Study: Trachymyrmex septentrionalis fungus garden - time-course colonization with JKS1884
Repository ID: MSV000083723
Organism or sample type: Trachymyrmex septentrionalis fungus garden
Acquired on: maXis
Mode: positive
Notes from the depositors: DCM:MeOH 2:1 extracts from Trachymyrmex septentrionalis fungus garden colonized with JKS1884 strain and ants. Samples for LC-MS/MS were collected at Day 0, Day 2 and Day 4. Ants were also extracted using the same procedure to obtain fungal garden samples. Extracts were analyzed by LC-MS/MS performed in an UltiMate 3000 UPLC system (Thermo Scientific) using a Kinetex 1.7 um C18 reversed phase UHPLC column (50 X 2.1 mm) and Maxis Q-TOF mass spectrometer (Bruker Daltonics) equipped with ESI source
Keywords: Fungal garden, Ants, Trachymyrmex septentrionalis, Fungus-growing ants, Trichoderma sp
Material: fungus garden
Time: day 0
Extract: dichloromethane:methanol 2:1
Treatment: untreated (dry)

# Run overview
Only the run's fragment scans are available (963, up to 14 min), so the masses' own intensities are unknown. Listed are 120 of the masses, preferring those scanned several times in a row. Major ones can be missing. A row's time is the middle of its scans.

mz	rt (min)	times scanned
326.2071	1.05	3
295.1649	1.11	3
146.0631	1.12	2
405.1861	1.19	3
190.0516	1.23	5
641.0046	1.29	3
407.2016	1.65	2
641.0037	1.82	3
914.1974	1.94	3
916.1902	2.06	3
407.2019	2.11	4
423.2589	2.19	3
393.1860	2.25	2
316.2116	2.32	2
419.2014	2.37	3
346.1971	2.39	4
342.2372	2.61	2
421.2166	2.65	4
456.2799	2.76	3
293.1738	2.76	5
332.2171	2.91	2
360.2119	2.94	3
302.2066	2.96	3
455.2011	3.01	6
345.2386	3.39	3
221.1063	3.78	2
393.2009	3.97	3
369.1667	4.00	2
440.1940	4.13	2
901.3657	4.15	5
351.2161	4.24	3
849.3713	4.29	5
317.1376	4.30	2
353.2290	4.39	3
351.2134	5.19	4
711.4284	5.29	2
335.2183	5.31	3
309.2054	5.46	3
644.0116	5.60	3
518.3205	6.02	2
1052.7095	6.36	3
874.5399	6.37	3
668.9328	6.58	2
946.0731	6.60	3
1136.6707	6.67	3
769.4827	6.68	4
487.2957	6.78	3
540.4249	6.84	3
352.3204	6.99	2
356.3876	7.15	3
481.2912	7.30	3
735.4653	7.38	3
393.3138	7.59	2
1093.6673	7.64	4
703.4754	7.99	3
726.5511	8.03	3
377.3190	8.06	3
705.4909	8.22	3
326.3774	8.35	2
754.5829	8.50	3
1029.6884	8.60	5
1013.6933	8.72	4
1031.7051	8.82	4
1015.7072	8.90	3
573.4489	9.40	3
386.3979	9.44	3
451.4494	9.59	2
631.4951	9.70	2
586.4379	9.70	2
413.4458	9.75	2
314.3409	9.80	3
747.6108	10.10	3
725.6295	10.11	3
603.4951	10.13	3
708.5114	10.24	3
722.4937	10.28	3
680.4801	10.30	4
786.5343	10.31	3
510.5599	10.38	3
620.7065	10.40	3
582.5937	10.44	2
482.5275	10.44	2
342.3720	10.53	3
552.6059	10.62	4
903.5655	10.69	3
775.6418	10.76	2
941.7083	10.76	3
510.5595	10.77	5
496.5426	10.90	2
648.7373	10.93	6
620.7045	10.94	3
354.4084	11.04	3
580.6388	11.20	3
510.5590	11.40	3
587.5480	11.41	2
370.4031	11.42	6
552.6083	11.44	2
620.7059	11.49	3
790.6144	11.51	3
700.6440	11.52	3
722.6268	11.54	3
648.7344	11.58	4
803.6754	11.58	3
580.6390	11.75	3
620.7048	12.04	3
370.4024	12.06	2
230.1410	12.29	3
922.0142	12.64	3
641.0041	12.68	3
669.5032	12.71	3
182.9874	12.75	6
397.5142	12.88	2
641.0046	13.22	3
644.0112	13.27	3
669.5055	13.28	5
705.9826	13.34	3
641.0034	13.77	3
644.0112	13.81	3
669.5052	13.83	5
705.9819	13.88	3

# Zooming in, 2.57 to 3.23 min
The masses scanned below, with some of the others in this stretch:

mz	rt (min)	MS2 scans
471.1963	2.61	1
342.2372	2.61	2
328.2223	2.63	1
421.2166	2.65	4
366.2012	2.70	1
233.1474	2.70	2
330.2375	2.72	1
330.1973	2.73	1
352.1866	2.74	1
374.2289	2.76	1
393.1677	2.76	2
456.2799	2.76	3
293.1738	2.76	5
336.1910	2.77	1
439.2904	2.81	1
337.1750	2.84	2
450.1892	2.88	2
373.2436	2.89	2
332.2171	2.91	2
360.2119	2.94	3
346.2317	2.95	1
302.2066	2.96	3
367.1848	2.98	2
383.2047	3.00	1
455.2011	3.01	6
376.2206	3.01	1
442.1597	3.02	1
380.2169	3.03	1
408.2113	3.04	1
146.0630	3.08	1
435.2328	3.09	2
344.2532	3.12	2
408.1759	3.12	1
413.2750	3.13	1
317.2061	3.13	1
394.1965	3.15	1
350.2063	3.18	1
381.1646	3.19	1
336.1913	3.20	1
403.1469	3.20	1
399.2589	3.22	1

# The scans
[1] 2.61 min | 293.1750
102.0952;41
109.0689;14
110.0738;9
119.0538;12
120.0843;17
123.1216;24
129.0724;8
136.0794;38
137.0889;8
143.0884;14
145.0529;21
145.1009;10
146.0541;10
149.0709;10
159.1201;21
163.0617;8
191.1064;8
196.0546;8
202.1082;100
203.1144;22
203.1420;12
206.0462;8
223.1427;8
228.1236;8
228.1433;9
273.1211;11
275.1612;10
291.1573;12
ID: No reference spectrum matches. No confident formula.

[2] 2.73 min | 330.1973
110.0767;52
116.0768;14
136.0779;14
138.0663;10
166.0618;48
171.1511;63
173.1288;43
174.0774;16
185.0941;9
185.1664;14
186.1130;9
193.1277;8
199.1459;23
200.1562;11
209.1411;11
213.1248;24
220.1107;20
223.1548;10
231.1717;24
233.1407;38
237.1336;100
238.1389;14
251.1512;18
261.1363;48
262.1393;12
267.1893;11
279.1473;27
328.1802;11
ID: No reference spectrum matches. No confident formula. By mass alone: 171.1511 C9H19N2O+, 138.0663 C6H8N3O+.

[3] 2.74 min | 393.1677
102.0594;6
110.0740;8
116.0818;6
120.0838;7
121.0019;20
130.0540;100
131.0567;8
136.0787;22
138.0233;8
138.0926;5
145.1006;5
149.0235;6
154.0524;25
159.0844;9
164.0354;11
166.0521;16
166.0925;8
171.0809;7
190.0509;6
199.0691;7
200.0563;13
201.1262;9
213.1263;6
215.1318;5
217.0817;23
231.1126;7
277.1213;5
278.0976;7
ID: Peaks explained: 217.0817 C8H13N2O5+, 200.0563 C8H10NO5+, 136.0787 C5H14NOS+. C16H29N2O7S+; most likely C16H28N2O7S as [M+H]+. No structure assigned.

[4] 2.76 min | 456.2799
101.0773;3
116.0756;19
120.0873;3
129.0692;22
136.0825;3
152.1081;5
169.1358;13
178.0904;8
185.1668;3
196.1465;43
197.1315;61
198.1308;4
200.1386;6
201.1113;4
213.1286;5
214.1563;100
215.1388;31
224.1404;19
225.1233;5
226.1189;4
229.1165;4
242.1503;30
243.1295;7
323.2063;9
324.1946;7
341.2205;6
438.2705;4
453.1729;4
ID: [M+H]+ of C21H37N5O6; a weak lead is Gln-Leu-Val-Pro, CC(C)CC(NC(=O)C(N)CCC(N)=O)C(=O)NC(C(=O)N1CCCC1C(=O)O)C(C)C or something close to it. Likely class: Carboxylic acids and derivatives.
Chance of each structure for C21H37N5O6 [M+H]+:
  23% Gln-Leu-Val-Pro, CC(C)CC(NC(=O)C(N)CCC(N)=O)C(=O)NC(C(=O)N1CCCC1C(=O)O)C(C)C
  6% CCC(C)C(NC(=O)C(N)CCC(N)=O)C(=O)NC(C(=O)N1CCCC1C(=O)O)C(C)C (in silico)
  71% none of these

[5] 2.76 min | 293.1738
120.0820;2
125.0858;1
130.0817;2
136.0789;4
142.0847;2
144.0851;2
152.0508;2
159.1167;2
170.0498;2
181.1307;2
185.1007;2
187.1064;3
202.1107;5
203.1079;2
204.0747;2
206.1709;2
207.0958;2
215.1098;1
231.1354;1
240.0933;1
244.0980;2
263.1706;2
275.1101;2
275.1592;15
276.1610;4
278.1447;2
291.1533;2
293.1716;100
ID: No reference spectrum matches. No confident formula. By mass alone: 120.0820 C8H10N+. Commonly read as 120.0820 (phenylalanine immonium), though other structures fit.

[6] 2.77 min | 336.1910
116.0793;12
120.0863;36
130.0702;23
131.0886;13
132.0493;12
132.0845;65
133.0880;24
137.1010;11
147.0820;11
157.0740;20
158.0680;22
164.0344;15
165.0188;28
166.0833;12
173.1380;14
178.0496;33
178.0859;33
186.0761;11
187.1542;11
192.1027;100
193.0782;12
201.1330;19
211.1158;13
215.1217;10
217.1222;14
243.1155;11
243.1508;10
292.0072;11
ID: Assigned ions: 192.1027 C11H14NO2+, 178.0496 C9H8NO3+. Tentative composition C17H26N3O4+.

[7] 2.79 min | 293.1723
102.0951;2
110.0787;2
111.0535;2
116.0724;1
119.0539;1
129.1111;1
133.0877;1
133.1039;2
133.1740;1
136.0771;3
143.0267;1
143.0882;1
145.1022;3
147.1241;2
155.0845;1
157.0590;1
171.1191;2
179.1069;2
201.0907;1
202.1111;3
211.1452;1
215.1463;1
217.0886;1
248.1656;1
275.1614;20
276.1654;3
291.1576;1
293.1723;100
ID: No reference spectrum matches. Candidate ion formulas, none certain: C13H21N6O2+ 0.48. Mass differences fit C3H9NO2 to 202.1111. By mass alone: 147.1241 C5H15N4O+.

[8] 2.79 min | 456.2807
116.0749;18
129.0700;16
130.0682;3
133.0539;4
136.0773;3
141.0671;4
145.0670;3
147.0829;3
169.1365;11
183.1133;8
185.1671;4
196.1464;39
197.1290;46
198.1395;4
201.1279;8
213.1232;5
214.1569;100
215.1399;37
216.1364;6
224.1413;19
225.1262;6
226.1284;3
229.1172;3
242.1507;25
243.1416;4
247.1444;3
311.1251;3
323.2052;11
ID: [M+H]+ of C21H37N5O6; a weak lead is Gln-Leu-Val-Pro, CC(C)CC(NC(=O)C(N)CCC(N)=O)C(=O)NC(C(=O)N1CCCC1C(=O)O)C(C)C or something close to it. Likely class: Carboxylic acids and derivatives.
Chance of each structure for C21H37N5O6 [M+H]+:
  23% Gln-Leu-Val-Pro, CC(C)CC(NC(=O)C(N)CCC(N)=O)C(=O)NC(C(=O)N1CCCC1C(=O)O)C(C)C
  6% CCC(C)C(NC(=O)C(N)CCC(N)=O)C(=O)NC(C(=O)N1CCCC1C(=O)O)C(C)C (in silico)
  71% none of these

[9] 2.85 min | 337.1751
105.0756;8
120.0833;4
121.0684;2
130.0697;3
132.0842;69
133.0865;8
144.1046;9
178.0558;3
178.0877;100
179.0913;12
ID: C17H25N2O5+; most likely C17H24N2O5 as [M+H]+. No structure assigned. Likely class: Carboxylic acids and derivatives. A better scan would help confirm this.
Chance of each structure for C17H24N2O5 [M+H]+:
  31% CC(C)CC(NC(=O)C(Cc1ccccc1)NCC(=O)O)C(=O)O
  69% none of these

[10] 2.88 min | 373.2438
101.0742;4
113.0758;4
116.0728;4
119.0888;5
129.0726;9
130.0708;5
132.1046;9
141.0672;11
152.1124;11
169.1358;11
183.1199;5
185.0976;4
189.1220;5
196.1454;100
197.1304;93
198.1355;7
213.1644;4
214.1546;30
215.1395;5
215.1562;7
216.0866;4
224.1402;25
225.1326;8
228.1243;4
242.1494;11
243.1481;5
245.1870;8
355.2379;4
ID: Peaks explained: 224.1402 C11H18N3O2+, 197.1304 C10H17N2O2+, 196.1454 C10H18N3O+. [M+H]+ of C17H32N4O5; a weak lead is Gln-Ile-Leu, CCC(C)C(NC(=O)C(N)CCC(N)=O)C(=O)NC(CC(C)C)C(=O)O or something close to it.

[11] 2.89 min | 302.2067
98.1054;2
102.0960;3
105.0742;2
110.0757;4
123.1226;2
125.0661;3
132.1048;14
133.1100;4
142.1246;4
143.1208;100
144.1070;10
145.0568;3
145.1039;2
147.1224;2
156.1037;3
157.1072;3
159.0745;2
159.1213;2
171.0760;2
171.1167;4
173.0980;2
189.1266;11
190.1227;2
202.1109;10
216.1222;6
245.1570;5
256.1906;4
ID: C14H28N3O4+; most likely C14H27N3O4 as [M+H]+. No structure assigned. Some main peaks are unassigned, so the spectrum may be mixed.

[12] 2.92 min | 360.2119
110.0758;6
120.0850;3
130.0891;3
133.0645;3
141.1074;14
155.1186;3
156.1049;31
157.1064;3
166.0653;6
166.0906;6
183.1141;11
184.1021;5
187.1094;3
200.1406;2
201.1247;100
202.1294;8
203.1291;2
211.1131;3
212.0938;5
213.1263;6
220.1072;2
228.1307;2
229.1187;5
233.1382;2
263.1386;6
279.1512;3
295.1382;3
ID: C16H30N3O6+; most likely C16H29N3O6 as [M+H]+. No structure assigned.

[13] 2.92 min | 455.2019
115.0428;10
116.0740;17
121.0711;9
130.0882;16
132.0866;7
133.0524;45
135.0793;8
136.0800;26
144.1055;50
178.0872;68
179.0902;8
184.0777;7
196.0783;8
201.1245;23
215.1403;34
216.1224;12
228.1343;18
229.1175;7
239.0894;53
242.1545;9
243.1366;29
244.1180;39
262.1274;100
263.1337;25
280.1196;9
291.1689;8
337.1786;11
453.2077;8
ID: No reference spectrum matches. No confident formula.

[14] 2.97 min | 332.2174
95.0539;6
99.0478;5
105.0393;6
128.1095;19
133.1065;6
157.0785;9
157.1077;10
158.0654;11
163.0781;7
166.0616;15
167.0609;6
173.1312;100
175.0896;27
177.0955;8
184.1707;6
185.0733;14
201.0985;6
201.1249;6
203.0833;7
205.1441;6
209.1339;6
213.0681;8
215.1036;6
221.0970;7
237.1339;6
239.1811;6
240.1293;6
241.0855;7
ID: Tentative composition C15H30N3O5+.

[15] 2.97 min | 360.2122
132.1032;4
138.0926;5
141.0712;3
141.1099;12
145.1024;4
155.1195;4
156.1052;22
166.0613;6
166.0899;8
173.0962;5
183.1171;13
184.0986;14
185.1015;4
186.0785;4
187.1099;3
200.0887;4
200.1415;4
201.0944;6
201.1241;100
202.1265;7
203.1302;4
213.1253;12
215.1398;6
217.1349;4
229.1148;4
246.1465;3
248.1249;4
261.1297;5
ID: C16H30N3O6+; most likely C16H29N3O6 as [M+H]+. No structure assigned.

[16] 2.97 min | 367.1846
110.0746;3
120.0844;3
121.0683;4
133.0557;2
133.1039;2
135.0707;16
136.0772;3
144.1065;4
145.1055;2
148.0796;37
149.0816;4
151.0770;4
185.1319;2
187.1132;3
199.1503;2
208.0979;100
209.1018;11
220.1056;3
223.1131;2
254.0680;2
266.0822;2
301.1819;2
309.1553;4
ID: C18H27N2O6+; most likely C18H26N2O6 as [M+H]+. No structure assigned. Likely class: Carboxylic acids and derivatives.

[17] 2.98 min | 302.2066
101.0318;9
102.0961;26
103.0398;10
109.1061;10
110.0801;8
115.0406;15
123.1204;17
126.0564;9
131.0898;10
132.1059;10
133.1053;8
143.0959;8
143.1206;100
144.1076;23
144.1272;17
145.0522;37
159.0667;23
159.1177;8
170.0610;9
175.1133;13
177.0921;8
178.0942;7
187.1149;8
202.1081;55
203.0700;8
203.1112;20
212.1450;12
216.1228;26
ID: Tentative composition C14H28N3O4+. A better scan would help confirm this.

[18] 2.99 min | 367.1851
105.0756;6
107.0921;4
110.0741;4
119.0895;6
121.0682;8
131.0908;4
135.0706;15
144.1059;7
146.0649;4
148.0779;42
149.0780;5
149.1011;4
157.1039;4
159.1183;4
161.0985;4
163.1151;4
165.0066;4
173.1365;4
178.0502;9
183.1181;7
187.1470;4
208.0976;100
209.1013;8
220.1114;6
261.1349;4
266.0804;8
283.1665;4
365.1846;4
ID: C18H27N2O6+; most likely C18H26N2O6 as [M+H]+. No structure assigned. A better scan would help confirm this.

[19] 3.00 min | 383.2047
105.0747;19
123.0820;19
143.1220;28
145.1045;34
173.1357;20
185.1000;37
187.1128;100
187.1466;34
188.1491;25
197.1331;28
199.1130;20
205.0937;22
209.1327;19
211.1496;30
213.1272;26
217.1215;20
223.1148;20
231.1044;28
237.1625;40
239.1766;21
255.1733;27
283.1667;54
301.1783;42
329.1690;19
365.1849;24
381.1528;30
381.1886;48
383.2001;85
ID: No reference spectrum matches. No confident formula. By mass alone: 123.0820 C8H11O+.

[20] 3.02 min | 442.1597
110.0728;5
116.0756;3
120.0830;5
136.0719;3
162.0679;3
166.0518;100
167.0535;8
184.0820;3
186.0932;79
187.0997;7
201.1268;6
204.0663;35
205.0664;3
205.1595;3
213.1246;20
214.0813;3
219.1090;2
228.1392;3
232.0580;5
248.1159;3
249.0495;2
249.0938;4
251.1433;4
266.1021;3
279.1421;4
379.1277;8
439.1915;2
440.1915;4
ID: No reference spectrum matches. Candidate ion formulas, none certain: C22H24N3O7+ 0.37.

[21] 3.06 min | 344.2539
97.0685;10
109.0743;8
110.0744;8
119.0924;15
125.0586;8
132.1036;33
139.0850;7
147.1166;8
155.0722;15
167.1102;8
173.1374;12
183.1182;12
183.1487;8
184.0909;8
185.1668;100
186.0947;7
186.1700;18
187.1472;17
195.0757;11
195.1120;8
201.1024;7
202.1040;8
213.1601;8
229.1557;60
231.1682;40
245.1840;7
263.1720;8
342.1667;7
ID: C17H34N3O4+; most likely C17H33N3O4 as [M+H]+. No structure assigned.

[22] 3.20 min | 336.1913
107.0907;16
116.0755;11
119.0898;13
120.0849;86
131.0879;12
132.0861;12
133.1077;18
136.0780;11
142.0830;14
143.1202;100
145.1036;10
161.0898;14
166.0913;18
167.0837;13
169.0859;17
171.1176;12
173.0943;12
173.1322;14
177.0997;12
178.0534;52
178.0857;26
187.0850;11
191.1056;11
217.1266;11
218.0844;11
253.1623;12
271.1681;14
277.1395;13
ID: Tentative composition C17H26N3O4+. A better scan would help confirm this. Some main peaks are unassigned, so the spectrum may be mixed.

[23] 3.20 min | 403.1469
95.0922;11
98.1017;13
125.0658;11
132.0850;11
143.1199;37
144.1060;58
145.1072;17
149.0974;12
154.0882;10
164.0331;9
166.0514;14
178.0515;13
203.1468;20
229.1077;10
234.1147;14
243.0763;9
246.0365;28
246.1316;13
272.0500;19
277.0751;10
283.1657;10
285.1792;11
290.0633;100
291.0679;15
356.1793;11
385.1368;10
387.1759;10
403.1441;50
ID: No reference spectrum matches. No confident formula. By mass alone: 154.0882 C8H12NO2+, 149.0974 C10H13O+.

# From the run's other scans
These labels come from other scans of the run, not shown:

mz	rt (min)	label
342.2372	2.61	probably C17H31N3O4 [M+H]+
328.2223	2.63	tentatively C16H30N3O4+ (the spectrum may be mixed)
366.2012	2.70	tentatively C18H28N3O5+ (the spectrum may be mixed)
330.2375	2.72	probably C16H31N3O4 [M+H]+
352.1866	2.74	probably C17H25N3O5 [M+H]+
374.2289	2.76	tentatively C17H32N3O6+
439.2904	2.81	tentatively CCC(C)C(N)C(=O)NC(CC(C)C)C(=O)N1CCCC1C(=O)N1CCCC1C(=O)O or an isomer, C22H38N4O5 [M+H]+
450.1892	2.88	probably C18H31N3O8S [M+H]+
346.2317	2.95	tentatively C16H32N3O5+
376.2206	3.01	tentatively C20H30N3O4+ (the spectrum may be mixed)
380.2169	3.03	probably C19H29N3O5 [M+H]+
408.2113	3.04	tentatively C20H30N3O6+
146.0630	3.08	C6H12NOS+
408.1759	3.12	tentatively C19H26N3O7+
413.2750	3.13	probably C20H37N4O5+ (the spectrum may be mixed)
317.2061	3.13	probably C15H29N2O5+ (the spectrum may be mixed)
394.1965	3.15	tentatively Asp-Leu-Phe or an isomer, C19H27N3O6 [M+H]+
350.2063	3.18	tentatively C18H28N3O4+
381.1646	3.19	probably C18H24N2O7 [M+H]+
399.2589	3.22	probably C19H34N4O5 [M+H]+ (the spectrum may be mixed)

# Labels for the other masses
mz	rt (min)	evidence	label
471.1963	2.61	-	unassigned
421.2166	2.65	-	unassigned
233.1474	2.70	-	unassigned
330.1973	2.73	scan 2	unassigned
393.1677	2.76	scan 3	probably C16H28N2O7S [M+H]+
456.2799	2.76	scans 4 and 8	tentatively Gln-Leu-Val-Pro or an isomer, C21H37N5O6 [M+H]+
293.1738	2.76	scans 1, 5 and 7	unassigned
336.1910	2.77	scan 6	tentatively C17H26N3O4+
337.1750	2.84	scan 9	probably C17H24N2O5 [M+H]+
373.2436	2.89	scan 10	tentatively Gln-Ile-Leu or an isomer, C17H32N4O5 [M+H]+
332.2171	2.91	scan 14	tentatively C15H30N3O5+
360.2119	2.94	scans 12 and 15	probably C16H29N3O6 [M+H]+
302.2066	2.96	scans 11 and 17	probably C14H27N3O4 [M+H]+ (the spectrum may be mixed)
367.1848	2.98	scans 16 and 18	probably C18H26N2O6 [M+H]+
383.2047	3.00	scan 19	unassigned
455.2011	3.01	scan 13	unassigned
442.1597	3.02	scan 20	unassigned
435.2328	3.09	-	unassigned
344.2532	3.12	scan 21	probably C17H33N3O4 [M+H]+
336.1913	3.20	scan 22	tentatively C17H26N3O4+ (the spectrum may be mixed)
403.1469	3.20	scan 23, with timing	probably [M+Na]+ of the molecule that gives 381.1646 (C18H24N2O7)

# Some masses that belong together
- At 3.19 min, 2 masses probably come from one molecule, C18H24N2O7: 381.1646 [M+H]+ and 403.1469 [M+Na]+.